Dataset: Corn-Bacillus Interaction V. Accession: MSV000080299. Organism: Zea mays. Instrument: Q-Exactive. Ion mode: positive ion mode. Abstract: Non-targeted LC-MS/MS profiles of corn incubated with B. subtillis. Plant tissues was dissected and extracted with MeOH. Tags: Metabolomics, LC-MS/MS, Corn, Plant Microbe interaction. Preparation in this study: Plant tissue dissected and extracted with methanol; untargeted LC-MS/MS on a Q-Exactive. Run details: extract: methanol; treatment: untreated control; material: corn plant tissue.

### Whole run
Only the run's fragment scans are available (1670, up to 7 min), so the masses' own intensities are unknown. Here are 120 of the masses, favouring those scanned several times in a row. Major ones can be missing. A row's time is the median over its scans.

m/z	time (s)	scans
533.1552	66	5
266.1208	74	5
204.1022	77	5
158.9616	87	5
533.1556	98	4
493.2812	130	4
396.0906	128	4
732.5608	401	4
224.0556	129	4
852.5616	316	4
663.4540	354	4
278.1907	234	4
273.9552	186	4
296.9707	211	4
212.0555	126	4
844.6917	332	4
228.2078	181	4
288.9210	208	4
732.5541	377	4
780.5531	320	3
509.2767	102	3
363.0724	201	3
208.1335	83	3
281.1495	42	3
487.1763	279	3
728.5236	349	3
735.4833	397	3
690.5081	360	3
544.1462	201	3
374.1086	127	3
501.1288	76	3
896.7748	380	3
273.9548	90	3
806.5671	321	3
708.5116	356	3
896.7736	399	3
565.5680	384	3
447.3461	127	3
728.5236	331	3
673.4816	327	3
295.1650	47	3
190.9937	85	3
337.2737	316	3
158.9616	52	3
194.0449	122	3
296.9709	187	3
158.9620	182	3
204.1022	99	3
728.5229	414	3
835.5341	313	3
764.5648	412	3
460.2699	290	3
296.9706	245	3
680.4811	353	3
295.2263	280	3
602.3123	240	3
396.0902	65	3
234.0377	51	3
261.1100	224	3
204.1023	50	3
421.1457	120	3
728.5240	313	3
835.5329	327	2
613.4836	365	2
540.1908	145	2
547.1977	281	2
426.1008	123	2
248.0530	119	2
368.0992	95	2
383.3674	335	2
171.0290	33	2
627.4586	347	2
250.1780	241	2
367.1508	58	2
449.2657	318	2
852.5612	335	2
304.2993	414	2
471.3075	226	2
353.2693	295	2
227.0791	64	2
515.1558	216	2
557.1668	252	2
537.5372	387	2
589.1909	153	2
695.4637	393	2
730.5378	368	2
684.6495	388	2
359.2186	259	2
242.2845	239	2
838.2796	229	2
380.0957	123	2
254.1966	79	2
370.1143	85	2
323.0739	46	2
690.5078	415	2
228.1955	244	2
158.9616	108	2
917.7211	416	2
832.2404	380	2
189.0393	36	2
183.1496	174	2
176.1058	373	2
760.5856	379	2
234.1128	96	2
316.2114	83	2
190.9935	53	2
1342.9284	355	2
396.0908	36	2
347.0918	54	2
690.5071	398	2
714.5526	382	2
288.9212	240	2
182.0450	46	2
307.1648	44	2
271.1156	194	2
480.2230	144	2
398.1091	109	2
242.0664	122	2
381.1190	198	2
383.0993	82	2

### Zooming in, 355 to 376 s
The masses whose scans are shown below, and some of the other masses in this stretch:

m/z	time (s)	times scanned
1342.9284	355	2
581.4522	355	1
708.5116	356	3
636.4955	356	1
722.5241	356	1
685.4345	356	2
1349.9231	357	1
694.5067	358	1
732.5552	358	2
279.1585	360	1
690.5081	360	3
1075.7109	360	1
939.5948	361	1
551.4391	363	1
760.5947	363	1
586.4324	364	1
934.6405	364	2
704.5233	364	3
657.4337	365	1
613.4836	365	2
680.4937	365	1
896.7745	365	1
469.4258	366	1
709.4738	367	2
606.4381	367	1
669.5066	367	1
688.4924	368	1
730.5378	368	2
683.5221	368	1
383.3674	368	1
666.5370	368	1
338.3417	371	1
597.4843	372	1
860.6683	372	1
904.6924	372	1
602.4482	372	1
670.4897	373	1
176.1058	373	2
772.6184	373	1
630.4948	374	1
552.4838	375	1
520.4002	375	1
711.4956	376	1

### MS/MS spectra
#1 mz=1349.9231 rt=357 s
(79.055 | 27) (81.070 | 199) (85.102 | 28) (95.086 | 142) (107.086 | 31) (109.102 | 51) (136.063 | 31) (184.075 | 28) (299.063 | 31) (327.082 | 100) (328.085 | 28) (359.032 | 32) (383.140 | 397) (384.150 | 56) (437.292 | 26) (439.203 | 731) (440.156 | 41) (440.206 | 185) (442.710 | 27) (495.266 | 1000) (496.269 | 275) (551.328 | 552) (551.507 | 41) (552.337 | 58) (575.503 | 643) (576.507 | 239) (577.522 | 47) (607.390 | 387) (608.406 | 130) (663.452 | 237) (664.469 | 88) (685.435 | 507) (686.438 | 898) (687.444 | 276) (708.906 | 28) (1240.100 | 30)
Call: Low-mass fragments fit 109.102 C8H13+, 95.086 C7H11+, 81.070 C6H9+.

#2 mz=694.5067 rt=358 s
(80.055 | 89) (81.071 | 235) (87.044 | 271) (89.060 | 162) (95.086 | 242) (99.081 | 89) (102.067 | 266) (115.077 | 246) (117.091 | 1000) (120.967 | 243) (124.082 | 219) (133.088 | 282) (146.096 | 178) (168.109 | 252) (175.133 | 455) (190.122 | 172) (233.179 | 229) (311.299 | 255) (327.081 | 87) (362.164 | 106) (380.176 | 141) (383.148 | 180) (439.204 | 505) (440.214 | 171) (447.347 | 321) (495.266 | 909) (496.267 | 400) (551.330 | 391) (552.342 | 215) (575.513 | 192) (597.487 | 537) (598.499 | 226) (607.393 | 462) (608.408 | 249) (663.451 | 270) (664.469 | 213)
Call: Low-mass fragments fit 99.081 C6H11O+, 95.086 C7H11+, 89.060 C4H9O2+, 87.044 C4H7O2+.

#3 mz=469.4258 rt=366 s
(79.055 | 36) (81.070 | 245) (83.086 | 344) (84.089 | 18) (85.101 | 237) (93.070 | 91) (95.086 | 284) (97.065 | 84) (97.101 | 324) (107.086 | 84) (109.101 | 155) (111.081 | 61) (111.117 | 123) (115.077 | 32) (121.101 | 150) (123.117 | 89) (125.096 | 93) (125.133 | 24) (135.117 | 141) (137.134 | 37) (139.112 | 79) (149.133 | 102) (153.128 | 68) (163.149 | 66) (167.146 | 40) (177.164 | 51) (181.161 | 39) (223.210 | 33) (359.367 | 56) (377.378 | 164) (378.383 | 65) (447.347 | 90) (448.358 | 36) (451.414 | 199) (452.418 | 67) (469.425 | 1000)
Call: Tentatively the lipid MG 26:1 (C29H56O4, [M+H]+).
Peak assignments: 79.055: C6H7+; 81.070: C6H9+; 83.086: C6H11+; 85.101: C6H13+; 93.070: C7H9+; 95.086: C7H11+; 97.065: C6H9O+; 97.101: C7H13+; 107.086: C8H11+; 109.101: C8H13+; 111.081: C7H11O+; 111.117: C8H15+; 121.101: C9H13+; 123.117: C9H15+; 125.096: C8H13O+; 125.133: C9H17+; 135.117: C10H15+; 139.112: C9H15O+; 149.133: C11H17+; 153.128: C10H17O+; 163.149: C12H19+; 177.164: C13H21+; 359.367: C26H47+; 377.378: C26H49O+ (C3H8O3 lost); 451.414: C29H55O3+ (H2O lost); 469.425: precursor

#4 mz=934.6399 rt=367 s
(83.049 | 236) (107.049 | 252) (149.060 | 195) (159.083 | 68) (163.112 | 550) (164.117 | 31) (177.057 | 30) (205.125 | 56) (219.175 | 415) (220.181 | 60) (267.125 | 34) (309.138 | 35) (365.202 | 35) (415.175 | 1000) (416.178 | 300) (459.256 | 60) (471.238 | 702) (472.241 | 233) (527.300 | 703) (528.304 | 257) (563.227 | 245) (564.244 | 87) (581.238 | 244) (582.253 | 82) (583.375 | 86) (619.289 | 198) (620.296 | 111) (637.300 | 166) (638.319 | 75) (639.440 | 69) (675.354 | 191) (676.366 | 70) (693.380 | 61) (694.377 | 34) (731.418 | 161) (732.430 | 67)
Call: [M+NH4]+ of C56H84O10, probably CC(C)(C)c1cc(CCC(=O)OCC(CO)(COC(=O)CCc2cc(C(C)(C)C)c(O)c(C(C)(C)C)c2)COC(=O)CCc2cc(C(C)(C)C)c(O)c(C(C)(C)C)c2)cc(C(C)(C)C)c1O.
Peak assignments: 83.049: C5H7O+; 107.049: C7H7O+ hydroxybenzyl; 149.060: C9H9O2+; 163.112: C11H15O+; 219.175: C15H23O+ (piece *Cc1cc(C(C)(C)C)c(O)c(C(C)(C)C)c1); 415.175: C23H27O7+; 471.238: C27H35O7+; 527.300: C31H43O7+; 581.238: C32H37O10+; 583.375: C39H51O4+; 620.296: C36H44O9+•; 637.300: C36H45O10+; 639.440: C43H59O4+
Chance of each structure for C56H84O10 [M+NH4]+: CC(C)(C)c1cc(CCC(=O)OCC(CO)(COC(=O)CCc2cc(C(C)(C)C)c(O)c(C(C)(C)C)c2)COC(=O)CCc2cc(C(C)(C)C)c(O)c(C(C)(C)C)c2)cc(C(C)(C)C)c1O: 74%; something else: 26%

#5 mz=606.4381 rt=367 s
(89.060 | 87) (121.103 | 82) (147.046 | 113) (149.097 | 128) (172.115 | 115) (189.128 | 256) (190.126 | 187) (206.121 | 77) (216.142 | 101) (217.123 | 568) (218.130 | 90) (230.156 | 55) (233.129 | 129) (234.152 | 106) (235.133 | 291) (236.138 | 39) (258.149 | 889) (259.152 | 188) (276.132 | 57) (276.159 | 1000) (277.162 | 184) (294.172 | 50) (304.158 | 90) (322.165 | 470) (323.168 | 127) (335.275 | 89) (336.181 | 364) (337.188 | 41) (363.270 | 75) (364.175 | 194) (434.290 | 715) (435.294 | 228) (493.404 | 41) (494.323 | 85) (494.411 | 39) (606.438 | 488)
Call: Low-mass fragments fit 149.097 C10H13O+, 89.060 C4H9O2+.

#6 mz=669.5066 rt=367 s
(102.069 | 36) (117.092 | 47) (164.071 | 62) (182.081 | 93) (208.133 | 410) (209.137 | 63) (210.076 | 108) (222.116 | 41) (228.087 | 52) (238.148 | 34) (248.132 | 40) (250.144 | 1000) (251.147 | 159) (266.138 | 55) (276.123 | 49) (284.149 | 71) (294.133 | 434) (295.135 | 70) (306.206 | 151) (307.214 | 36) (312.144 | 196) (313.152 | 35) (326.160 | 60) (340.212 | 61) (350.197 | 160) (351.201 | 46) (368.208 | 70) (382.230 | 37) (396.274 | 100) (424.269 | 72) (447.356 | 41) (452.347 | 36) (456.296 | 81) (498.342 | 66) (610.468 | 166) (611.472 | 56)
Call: Ion formula probably C37H69N2O8+. This ion alone may not settle the call.
Peak assignments: 164.071: C9H10NO2+; 182.081: C9H12NO3+; 208.133: C12H18NO2+; 210.076: C10H12NO4+; 228.087: C10H14NO5+; 250.144: C14H20NO3+; 266.138: C14H20NO4+; 276.123: C15H18NO4+; 284.149: C14H22NO5+; 294.133: C15H20NO5+; 306.206: C18H28NO3+; 312.144: C15H22NO6+; 326.160: C16H24NO6+; 340.212: C18H30NO5+; 350.197: C19H28NO5+; 368.208: C19H30NO6+; 396.274: C22H38NO5+; 424.269: C23H38NO6+; 456.296: C24H42NO7+; 498.342: C27H48NO7+; 610.468: C35H64NO7+ (C2H5NO lost)

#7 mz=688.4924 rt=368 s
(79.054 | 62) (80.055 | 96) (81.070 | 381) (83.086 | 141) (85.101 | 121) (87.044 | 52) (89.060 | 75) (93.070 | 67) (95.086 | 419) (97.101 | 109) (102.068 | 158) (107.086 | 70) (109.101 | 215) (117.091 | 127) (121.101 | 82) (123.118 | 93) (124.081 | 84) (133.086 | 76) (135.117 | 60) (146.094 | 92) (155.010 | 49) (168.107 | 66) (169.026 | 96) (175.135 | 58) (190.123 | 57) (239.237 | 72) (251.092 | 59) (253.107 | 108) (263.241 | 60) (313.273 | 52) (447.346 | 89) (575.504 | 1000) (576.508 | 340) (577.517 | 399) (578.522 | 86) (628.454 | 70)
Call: Ion formula C37H71NO8P+; adduct and structure open. Likely class: Glycerophospholipids. This scan alone may not settle the call.
Peak assignments: 79.054: C6H7+; 81.070: C6H9+; 83.086: C6H11+; 85.101: C6H13+; 87.044: C4H7O2+; 93.070: C7H9+; 95.086: C7H11+; 97.101: C7H13+; 107.086: C8H11+; 109.101: C8H13+; 117.091: C6H13O2+; 121.101: C9H13+; 135.117: C10H15+; 155.010: C3H8O5P+; 169.026: C4H10O5P+; 190.123: C12H16NO+; 239.237: C16H31O+; 251.092: C13H15O5+; 253.107: C13H17O5+; 313.273: C19H37O3+; 447.346: C28H47O4+

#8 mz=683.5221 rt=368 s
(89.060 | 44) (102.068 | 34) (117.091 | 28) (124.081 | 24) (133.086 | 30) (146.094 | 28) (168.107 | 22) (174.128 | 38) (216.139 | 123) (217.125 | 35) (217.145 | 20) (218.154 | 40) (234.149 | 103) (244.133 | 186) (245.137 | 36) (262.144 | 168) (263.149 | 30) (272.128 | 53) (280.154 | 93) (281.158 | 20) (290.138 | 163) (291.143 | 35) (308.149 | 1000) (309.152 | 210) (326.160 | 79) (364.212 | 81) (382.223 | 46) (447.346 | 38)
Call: Ion formula probably C38H71N2O8+.
Peak assignments: 216.139: C14H18NO+; 234.149: C14H20NO2+; 244.133: C15H18NO2+; 262.144: C15H20NO3+; 272.128: C16H18NO3+; 280.154: C15H22NO4+; 290.138: C16H20NO4+; 308.149: C16H22NO5+; 326.160: C16H24NO6+; 364.212: C20H30NO5+; 382.223: C20H32NO6+

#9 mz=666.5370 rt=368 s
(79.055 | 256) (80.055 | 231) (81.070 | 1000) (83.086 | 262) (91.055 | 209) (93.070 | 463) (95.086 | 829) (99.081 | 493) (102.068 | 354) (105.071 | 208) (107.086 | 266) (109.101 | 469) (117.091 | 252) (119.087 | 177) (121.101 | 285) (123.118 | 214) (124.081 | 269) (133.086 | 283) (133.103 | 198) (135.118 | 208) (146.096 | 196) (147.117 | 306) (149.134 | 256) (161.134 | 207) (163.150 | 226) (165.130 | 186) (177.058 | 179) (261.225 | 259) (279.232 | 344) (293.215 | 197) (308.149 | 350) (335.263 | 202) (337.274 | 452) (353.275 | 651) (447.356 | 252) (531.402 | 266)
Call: Low-mass fragments fit 147.117 C11H15+, 121.101 C9H13+, 117.091 C6H13O2+, 109.101 C8H13+, 107.086 C8H11+, 99.081 C6H11O+, 95.086 C7H11+, 93.070 C7H9+, 91.055 C7H7+, 83.086 C6H11+, 81.070 C6H9+, 79.055 C6H7+.

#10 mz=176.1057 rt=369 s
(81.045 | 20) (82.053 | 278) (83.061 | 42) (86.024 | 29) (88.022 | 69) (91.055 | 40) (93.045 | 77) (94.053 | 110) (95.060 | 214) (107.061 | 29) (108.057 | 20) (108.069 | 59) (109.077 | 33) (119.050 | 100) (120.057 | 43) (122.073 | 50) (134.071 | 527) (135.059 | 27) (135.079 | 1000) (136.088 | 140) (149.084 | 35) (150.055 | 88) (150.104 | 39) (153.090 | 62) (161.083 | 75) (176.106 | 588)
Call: Unknown.

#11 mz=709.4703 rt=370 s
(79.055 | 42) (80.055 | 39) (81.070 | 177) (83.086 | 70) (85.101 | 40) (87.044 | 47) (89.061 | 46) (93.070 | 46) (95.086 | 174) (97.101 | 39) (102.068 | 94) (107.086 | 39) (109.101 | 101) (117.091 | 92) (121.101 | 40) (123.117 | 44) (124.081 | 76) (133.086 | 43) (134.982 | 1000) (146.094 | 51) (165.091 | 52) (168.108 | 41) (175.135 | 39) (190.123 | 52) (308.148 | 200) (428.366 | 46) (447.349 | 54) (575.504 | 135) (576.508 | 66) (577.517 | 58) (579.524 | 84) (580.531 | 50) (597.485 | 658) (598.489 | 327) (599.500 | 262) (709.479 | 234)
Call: Low-mass fragments fit 109.101 C8H13+, 95.086 C7H11+, 83.086 C6H11+, 81.070 C6H9+.

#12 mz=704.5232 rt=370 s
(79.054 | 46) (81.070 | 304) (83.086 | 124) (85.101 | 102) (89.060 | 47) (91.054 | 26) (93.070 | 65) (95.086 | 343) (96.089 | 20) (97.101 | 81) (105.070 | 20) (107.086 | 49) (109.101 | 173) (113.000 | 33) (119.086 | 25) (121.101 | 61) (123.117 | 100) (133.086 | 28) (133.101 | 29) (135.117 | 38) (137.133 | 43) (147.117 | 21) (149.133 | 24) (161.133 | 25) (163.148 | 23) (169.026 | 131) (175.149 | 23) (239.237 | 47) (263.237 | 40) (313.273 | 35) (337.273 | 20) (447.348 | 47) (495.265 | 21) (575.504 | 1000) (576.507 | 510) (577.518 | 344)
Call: Likely formula C38H71O8P ([M+NH4]+, ion C38H75NO8P+). Likely class: Glycerophospholipids.
Peak assignments: 79.054: C6H7+; 81.070: C6H9+; 83.086: C6H11+; 85.101: C6H13+; 93.070: C7H9+; 95.086: C7H11+; 97.101: C7H13+; 107.086: C8H11+; 109.101: C8H13+; 121.101: C9H13+; 123.117: C9H15+; 137.133: C10H17+; 169.026: C4H10O5P+; 239.237: C16H31O+; 263.237: C18H31O+; 575.504: C37H67O4+; 577.518: C37H69O4+

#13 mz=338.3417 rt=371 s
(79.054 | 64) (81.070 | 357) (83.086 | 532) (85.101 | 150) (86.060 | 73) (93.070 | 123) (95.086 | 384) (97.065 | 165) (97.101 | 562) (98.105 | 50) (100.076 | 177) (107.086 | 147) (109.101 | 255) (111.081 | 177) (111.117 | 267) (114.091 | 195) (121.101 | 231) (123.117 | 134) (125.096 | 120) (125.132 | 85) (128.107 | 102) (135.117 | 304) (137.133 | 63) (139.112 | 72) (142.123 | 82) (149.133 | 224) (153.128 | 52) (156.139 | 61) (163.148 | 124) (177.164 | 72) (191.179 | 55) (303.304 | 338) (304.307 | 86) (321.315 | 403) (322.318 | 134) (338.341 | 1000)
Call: Likely formula C22H43NO ([M+H]+, ion C22H44NO+). Likely class: Fatty Acyls.
Peak assignments: 79.054: C6H7+; 81.070: C6H9+; 83.086: C6H11+; 85.101: C6H13+; 86.060: C4H8NO+; 93.070: C7H9+; 95.086: C7H11+; 97.065: C6H9O+; 97.101: C7H13+; 100.076: C5H10NO+; 107.086: C8H11+; 109.101: C8H13+; 111.081: C7H11O+; 111.117: C8H15+; 114.091: C6H12NO+; 121.101: C9H13+; 123.117: C9H15+; 125.096: C8H13O+; 125.132: C9H17+; 128.107: C7H14NO+; 135.117: C10H15+; 137.133: C10H17+; 139.112: C9H15O+; 142.123: C8H16NO+; 149.133: C11H17+; 153.128: C10H17O+; 156.139: C9H18NO+; 163.148: C12H19+; 177.164: C13H21+; 303.304: C22H39+ (H2O + NH3 lost); 321.315: C22H41O+ (NH3 lost); 338.341: precursor

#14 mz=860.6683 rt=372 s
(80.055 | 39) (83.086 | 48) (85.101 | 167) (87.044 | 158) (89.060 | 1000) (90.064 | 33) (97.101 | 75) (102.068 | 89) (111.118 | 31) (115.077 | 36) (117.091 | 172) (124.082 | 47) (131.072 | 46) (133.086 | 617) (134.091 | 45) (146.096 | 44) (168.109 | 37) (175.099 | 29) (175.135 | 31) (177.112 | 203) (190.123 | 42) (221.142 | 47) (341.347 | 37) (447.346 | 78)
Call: [M+NH4]+ of C44H90O14; a weak lead is CCCCCCCCCCCCCCCCCCOCCOCCOCCOCCOCCOCCOCCOCCOCCOCCOCCOCCOCCO or something close to it.
Peak assignments: 83.086: C6H11+; 85.101: C6H13+; 87.044: C4H7O2+; 89.060: C4H9O2+; 97.101: C7H13+; 117.091: C6H13O2+; 133.086: C6H13O3+; 177.112: C8H17O4+; 190.123: C12H16NO+; 447.346: C28H47O4+

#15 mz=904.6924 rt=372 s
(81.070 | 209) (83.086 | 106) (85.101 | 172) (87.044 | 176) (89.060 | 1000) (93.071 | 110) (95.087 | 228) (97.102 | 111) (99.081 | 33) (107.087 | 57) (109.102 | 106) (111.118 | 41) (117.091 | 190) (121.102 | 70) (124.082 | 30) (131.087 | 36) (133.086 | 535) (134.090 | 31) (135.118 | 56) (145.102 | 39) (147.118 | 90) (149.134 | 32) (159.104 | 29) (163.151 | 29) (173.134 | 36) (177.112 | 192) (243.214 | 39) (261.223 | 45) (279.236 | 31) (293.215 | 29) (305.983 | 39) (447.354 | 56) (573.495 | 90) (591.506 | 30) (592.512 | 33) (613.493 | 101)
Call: [M+NH4]+ of C46H94O15; a weak lead is CCCCCCCCCCCCCCCCCCOCCOCCOCCOCCOCCOCCOCCOCCOCCOCCOCCOCCOCCOCCO or something close to it.
Peak assignments: 81.070: C6H9+; 83.086: C6H11+; 85.101: C6H13+; 87.044: C4H7O2+; 89.060: C4H9O2+; 93.071: C7H9+; 95.087: C7H11+; 97.102: C7H13+; 107.087: C8H11+; 117.091: C6H13O2+; 121.102: C9H13+; 133.086: C6H13O3+; 135.118: C10H15+; 177.112: C8H17O4+

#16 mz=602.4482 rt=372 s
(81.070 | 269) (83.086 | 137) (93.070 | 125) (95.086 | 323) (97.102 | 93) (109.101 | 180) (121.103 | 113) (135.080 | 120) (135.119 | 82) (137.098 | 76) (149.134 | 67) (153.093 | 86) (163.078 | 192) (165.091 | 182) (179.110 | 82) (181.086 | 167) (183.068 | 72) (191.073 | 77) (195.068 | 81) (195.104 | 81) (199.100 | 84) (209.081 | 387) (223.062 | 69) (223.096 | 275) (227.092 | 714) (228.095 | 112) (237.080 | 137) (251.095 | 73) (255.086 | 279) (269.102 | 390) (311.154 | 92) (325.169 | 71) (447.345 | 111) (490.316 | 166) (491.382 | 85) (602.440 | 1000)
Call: Low-mass fragments fit 109.101 C8H13+, 95.086 C7H11+, 93.070 C7H9+, 83.086 C6H11+, 81.070 C6H9+.

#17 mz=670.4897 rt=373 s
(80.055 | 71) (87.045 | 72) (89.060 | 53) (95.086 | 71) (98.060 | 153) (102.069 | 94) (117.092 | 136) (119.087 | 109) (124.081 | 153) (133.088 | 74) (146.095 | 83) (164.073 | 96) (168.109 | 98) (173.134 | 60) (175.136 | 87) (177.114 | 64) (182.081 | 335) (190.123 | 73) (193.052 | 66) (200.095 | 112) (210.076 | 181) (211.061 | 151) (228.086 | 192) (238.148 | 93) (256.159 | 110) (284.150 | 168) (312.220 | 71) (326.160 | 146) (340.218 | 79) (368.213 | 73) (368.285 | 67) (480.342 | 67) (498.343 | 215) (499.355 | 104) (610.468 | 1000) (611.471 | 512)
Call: Ion formula probably C37H68NO9+. This ion alone may not settle the call.
Peak assignments: 87.045: C4H7O2+; 95.086: C7H11+; 98.060: C5H8NO+; 182.081: C9H12NO3+; 190.123: C12H16NO+; 210.076: C10H12NO4+; 211.061: C10H11O5+; 228.086: C10H14NO5+; 284.150: C14H22NO5+; 326.160: C16H24NO6+; 498.343: C27H48NO7+; 610.468: C35H64NO7+ (C2H4O2 lost)

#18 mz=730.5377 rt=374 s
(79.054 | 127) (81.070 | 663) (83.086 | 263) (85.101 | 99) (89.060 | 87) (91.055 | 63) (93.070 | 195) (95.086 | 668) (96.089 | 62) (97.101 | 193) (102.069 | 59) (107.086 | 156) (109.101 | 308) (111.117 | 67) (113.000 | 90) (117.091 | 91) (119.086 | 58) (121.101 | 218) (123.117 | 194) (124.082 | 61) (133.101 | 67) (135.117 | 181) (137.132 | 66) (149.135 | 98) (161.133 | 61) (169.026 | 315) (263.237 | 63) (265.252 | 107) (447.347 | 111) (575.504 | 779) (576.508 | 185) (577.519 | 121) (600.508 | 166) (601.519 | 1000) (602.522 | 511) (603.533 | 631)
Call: Ion formula C40H77NO8P+; adduct and structure open. Likely class: Glycerophospholipids. This scan alone may not settle the call.
Peak assignments: 79.054: C6H7+; 81.070: C6H9+; 83.086: C6H11+; 85.101: C6H13+; 91.055: C7H7+; 93.070: C7H9+; 95.086: C7H11+; 97.101: C7H13+; 107.086: C8H11+; 109.101: C8H13+; 111.117: C8H15+; 113.000: CH6O4P+; 117.091: C6H13O2+; 119.086: C9H11+; 121.101: C9H13+; 123.117: C9H15+; 133.101: C10H13+; 135.117: C10H15+; 137.132: C10H17+; 161.133: C12H17+; 169.026: C4H10O5P+; 263.237: C18H31O+; 265.252: C18H33O+; 447.347: C28H47O4+; 575.504: C37H67O4+; 577.519: C37H69O4+; 601.519: C39H69O4+; 603.533: C39H71O4+

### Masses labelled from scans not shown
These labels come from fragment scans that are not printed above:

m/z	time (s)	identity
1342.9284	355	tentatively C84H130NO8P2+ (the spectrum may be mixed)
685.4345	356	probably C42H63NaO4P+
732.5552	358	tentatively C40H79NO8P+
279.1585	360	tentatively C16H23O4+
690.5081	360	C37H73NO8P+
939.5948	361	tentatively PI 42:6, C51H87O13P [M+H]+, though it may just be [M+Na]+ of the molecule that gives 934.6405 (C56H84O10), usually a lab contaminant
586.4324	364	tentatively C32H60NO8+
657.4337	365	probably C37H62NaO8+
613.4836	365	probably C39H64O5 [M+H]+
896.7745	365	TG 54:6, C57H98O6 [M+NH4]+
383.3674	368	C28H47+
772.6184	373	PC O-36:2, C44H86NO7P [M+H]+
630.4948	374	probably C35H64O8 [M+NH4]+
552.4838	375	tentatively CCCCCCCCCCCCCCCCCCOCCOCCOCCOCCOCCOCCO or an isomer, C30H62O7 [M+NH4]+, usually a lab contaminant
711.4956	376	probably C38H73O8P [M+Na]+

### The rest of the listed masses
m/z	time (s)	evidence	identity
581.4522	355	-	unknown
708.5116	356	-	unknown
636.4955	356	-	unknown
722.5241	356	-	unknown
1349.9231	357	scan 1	unknown
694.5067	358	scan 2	unknown
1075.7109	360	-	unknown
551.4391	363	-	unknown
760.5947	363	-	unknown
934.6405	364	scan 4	likely CC(C)(C)c1cc(CCC(=O)OCC(CO)(COC(=O)CCc2cc(C(C)(C)C)c(O)c(C(C)(C)C)c2)COC(=O)CCc2cc(C(C)(C)C)c(O)c(C(C)(C)C)c2)cc(C(C)(C)C)c1O, C56H84O10 [M+NH4]+, usually a lab contaminant
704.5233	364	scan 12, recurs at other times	probably C38H71O8P [M+NH4]+ (perhaps background, or a peak's tail)
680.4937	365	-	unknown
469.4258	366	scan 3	tentatively MG 26:1, C29H56O4 [M+H]+
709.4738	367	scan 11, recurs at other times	unknown (perhaps background, or a peak's tail)
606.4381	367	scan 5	unknown
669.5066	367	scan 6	tentatively C37H69N2O8+
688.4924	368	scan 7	probably C37H71NO8P+
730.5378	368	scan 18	probably C40H77NO8P+
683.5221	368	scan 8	tentatively C38H71N2O8+
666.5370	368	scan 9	unknown
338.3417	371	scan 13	probably C22H43NO [M+H]+
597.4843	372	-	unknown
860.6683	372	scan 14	tentatively CCCCCCCCCCCCCCCCCCOCCOCCOCCOCCOCCOCCOCCOCCOCCOCCOCCOCCOCCO or an isomer, C44H90O14 [M+NH4]+, usually a lab contaminant
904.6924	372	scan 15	tentatively CCCCCCCCCCCCCCCCCCOCCOCCOCCOCCOCCOCCOCCOCCOCCOCCOCCOCCOCCOCCO or an isomer, C46H94O15 [M+NH4]+, usually a lab contaminant
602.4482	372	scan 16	unknown
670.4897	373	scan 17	tentatively C37H68NO9+
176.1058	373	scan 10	unknown
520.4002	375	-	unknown